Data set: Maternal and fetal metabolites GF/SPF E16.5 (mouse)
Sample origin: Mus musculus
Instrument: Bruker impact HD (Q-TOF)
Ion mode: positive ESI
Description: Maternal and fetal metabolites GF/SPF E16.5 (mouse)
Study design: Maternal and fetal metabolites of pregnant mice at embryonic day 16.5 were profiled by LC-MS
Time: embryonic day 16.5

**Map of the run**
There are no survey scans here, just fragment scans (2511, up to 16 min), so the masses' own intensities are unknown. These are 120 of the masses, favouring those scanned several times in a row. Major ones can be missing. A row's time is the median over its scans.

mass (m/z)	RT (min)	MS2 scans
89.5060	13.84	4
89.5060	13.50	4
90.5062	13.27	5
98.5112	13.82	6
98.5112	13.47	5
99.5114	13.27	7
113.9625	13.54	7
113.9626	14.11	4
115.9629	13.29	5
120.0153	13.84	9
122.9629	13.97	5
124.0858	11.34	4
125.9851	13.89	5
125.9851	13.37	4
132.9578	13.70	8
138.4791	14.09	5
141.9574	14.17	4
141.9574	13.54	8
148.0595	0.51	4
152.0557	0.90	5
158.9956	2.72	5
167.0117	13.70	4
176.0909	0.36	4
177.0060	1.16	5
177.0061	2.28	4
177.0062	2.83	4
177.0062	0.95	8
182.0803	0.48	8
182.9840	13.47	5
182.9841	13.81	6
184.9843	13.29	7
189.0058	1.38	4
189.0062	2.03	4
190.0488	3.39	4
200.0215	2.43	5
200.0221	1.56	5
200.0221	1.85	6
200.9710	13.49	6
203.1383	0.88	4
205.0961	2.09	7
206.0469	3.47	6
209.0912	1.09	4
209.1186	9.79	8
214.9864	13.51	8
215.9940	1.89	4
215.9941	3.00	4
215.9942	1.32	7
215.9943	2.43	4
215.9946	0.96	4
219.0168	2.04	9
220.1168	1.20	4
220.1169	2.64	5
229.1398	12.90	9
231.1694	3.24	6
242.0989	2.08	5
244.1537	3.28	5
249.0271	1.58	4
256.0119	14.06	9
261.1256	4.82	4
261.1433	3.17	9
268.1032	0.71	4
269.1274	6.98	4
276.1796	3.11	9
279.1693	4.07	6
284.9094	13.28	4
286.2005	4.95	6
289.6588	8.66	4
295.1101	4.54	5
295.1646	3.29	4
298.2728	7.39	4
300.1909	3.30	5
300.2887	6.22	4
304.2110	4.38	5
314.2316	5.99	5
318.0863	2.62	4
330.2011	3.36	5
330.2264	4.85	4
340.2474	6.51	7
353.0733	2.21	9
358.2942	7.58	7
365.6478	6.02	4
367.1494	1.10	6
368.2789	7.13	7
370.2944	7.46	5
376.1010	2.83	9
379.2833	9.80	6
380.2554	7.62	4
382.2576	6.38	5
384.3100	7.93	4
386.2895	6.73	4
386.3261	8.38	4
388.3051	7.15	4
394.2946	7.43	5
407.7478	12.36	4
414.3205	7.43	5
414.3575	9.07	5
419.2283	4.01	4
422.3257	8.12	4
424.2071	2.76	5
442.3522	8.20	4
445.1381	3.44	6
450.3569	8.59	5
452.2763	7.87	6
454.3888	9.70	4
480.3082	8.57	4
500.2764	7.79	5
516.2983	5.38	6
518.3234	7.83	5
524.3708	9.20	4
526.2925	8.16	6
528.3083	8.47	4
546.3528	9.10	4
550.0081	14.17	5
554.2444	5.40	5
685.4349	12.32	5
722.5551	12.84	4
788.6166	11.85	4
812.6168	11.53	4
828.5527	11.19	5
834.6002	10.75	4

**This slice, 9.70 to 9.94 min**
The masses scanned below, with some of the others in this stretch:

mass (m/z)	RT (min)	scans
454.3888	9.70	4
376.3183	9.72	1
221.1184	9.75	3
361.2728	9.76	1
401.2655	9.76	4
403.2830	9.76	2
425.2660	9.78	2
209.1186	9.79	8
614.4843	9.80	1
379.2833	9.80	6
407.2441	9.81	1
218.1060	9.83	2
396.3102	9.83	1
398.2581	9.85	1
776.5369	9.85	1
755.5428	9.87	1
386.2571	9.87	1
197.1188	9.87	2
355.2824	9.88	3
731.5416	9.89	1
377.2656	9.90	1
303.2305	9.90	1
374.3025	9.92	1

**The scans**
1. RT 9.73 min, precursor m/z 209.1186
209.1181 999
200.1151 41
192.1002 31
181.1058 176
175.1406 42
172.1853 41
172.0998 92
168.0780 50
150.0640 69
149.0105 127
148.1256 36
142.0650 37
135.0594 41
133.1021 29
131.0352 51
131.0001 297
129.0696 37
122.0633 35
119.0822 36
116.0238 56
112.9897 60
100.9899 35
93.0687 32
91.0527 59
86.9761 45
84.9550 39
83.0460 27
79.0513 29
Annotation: By mass alone: 142.0650 C10H8N+.

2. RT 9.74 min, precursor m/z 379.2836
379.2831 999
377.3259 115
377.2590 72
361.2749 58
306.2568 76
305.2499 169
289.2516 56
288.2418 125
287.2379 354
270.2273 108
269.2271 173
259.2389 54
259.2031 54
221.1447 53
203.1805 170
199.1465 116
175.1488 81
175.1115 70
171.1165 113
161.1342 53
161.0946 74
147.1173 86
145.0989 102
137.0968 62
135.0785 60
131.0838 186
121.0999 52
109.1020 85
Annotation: Ion formula probably C23H39O4+. A better scan would help confirm this.

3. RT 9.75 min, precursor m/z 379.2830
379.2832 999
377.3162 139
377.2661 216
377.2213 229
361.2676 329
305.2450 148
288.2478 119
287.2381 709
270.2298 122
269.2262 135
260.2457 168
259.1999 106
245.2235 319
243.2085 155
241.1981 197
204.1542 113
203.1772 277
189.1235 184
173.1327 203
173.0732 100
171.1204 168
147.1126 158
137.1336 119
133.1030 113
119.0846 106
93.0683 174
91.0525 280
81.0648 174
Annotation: Ion formula probably C23H39O4+.

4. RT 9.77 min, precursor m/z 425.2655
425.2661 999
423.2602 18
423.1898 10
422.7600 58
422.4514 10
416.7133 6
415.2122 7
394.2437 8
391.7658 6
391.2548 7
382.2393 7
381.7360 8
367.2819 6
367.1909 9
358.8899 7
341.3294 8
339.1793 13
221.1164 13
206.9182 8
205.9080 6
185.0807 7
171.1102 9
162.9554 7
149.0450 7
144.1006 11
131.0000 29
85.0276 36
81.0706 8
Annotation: Ion formula probably C25H38NaO4+. This ion alone may not settle the call.

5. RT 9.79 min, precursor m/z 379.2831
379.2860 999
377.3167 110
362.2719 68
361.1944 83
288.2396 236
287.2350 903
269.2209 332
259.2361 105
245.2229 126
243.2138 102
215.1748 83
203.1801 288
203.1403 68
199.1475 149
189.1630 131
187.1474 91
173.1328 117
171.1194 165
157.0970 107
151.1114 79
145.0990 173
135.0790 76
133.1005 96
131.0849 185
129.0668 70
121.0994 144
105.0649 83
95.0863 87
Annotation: By mass alone: 133.1005 C10H13+, 131.0849 C10H11+, 95.0863 C7H11+.

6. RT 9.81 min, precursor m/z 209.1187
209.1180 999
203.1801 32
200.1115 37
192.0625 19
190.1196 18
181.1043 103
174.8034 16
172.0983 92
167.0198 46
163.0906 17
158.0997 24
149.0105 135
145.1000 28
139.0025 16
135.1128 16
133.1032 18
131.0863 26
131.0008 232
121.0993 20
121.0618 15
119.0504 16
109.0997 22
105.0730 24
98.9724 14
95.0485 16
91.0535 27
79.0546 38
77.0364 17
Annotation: By mass alone: 79.0546 C6H7+.

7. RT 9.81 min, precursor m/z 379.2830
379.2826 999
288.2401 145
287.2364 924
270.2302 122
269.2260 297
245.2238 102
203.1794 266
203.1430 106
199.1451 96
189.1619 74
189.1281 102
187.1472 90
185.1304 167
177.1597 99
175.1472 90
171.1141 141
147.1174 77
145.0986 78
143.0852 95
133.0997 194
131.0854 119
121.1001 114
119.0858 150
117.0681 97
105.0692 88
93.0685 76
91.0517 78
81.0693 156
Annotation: Composition C23H39O4+; not identified further. Class: Glycerolipids.
Peaks: 81.0693 = C6H9+; 93.0685 = C7H9+; 105.0692 = C8H9+; 117.0681 = C9H9+; 119.0858 = C9H11+; 121.1001 = C9H13+; 131.0854 = C10H11+; 133.0997 = C10H13+; 143.0852 = C11H11+; 171.1141 = C13H15+; 175.1472 = C13H19+; 185.1304 = C14H17+; 187.1472 = C14H19+ loss of C9H20O4; 189.1619 = C14H21+ loss of C9H18O4; 199.1451 = C15H19+; 203.1430 = C14H19O+ loss of C9H20O3; 203.1794 = C15H23+ loss of C8H16O4; 245.2238 = C18H29+ loss of C5H10O4; 269.2260 = C20H29+; 287.2364 = C20H31O+ loss of C3H8O3; 379.2826 = C23H39O4+ precursor

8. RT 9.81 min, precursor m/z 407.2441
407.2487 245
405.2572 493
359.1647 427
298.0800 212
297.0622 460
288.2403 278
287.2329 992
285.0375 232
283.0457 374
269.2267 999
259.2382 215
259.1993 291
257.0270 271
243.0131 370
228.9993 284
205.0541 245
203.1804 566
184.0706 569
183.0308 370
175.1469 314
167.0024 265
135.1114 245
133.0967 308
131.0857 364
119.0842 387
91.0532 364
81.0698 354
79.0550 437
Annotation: By mass alone: 131.0857 C10H11+, 81.0698 C6H9+, 79.0550 C6H7+.

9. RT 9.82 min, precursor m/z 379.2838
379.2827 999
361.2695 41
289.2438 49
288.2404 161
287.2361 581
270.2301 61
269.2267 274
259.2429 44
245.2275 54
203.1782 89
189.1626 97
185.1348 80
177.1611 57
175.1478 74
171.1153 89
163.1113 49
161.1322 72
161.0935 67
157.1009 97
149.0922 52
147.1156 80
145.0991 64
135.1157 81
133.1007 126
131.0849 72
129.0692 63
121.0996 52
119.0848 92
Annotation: Composition C23H39O4+; not identified further. Class: Glycerolipids.
Peaks: 119.0848 = C9H11+; 121.0996 = C9H13+; 129.0692 = C10H9+; 131.0849 = C10H11+; 133.1007 = C10H13+; 135.1157 = C10H15+; 145.0991 = C11H13+; 147.1156 = C11H15+; 157.1009 = C12H13+; 161.0935 = C11H13O+; 161.1322 = C12H17+; 163.1113 = C11H15O+; 171.1153 = C13H15+; 175.1478 = C13H19+; 177.1611 = C13H21+; 189.1626 = C14H21+ loss of C9H18O4; 203.1782 = C15H23+ loss of C8H16O4; 269.2267 = C20H29+; 287.2361 = C20H31O+ loss of C3H8O3; 361.2695 = C23H37O3+ loss of H2O; 379.2827 = C23H39O4+ precursor

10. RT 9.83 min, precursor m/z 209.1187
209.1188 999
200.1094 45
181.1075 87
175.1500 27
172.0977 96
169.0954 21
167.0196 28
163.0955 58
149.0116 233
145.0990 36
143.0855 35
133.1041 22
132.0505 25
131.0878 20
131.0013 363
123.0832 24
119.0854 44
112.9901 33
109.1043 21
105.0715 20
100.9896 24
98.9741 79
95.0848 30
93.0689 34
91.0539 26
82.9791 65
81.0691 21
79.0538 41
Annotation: By mass alone: 143.0855 C11H11+, 119.0854 C9H11+, 91.0539 C7H7+, 79.0538 C6H7+.

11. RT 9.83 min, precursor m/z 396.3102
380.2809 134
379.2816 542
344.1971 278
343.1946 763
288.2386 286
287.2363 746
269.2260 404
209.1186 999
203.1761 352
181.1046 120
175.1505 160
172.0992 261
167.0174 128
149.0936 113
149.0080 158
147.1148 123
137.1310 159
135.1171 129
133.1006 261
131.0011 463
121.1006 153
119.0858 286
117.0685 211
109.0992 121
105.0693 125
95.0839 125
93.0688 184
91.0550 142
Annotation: Composition C23H42NO4+; not identified further.

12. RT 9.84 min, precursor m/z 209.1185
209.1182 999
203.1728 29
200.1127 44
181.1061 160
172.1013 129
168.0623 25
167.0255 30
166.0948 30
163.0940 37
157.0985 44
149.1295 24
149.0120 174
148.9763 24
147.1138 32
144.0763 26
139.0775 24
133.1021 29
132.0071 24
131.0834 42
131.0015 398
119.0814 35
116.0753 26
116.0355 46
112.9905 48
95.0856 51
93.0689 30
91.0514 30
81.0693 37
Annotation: By mass alone: 95.0856 C7H11+, 81.0693 C6H9+.

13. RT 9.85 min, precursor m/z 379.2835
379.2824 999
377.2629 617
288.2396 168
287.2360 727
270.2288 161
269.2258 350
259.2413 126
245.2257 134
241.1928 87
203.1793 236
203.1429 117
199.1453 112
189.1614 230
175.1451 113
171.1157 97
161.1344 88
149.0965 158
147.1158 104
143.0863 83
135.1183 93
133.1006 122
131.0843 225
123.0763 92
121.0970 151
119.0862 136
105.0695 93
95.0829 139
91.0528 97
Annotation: A weak lead: MG 20:4, C23H38O4, [M+H]+.
Peaks: 91.0528 = C7H7+; 105.0695 = C8H9+; 119.0862 = C9H11+; 131.0843 = C10H11+; 133.1006 = C10H13+; 147.1158 = C11H15+; 149.0965 = C10H13O+; 171.1157 = C13H15+; 189.1614 = C14H21+ loss of C9H18O4; 199.1453 = C15H19+; 203.1429 = C14H19O+ loss of C9H20O3; 203.1793 = C15H23+ loss of C8H16O4; 245.2257 = C18H29+ loss of C5H10O4; 259.2413 = C19H31+ loss of C4H8O4; 269.2258 = C20H29+; 287.2360 = C20H31O+ loss of C3H8O3; 379.2824 = C23H39O4+ precursor

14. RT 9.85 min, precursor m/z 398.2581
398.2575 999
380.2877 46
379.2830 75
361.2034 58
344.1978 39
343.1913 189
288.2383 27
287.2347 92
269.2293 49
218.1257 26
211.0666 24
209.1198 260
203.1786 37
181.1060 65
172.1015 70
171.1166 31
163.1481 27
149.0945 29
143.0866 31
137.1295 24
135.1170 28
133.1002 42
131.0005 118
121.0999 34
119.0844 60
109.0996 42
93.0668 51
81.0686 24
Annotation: By mass alone: 171.1166 C13H15+, 163.1481 C12H19+, 135.1170 C10H15+, 133.1002 C10H13+.

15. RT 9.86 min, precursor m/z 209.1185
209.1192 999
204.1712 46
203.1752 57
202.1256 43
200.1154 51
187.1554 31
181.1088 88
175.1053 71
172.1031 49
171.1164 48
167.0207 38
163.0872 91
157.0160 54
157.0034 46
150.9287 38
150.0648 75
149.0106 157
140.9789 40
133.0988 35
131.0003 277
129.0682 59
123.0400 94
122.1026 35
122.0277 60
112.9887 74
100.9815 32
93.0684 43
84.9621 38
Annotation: By mass alone: 171.1164 C13H15+.

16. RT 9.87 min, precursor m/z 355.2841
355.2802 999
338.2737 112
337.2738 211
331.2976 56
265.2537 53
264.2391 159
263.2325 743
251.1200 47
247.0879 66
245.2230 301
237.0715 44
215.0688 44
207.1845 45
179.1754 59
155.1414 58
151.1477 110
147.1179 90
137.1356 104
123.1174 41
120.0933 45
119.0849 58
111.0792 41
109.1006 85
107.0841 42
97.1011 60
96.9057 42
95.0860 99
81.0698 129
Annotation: Composition C21H39O4+; not identified further.

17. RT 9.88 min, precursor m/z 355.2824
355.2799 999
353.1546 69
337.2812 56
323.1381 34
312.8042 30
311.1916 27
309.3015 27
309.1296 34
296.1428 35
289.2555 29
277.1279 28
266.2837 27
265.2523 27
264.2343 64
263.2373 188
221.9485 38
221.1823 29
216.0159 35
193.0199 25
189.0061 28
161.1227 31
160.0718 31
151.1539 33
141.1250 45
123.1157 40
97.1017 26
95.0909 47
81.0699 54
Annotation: Ion formula probably C21H39O4+.

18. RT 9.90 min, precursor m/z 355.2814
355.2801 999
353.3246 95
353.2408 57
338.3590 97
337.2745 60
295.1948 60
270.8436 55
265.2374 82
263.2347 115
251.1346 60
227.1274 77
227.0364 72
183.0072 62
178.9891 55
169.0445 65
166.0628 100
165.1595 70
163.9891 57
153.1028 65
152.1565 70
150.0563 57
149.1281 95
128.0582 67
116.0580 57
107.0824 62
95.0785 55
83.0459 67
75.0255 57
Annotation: Composition C21H39O4+; not identified further. A better scan would help confirm this.

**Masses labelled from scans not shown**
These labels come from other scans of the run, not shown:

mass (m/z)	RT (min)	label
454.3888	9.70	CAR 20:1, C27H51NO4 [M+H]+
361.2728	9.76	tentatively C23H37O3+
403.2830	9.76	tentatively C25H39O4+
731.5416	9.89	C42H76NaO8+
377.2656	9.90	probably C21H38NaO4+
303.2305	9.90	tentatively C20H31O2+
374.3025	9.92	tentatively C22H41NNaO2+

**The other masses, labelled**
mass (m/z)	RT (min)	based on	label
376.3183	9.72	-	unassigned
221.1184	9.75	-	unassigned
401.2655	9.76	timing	probably [M+Na]+ of the molecule that gives 379.2833 (tentatively MG 20:4)
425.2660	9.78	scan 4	tentatively C25H38NaO4+
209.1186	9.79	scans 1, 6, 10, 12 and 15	unassigned
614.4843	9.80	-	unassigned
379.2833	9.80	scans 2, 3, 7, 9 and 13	tentatively MG 20:4, C23H38O4 [M+H]+
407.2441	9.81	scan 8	unassigned
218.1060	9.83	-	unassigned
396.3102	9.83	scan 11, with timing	probably [M+NH4]+ of the molecule that gives 379.2833 (tentatively MG 20:4)
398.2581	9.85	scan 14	unassigned
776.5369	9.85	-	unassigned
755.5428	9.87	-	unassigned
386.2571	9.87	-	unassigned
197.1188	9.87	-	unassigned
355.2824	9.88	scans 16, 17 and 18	probably C21H39O4+

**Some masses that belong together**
- At 9.80 min, 3 masses probably come from one molecule, tentatively MG 20:4 (C23H38O4): 379.2833 [M+H]+, 401.2655 [M+Na]+ and 396.3102 [M+NH4]+.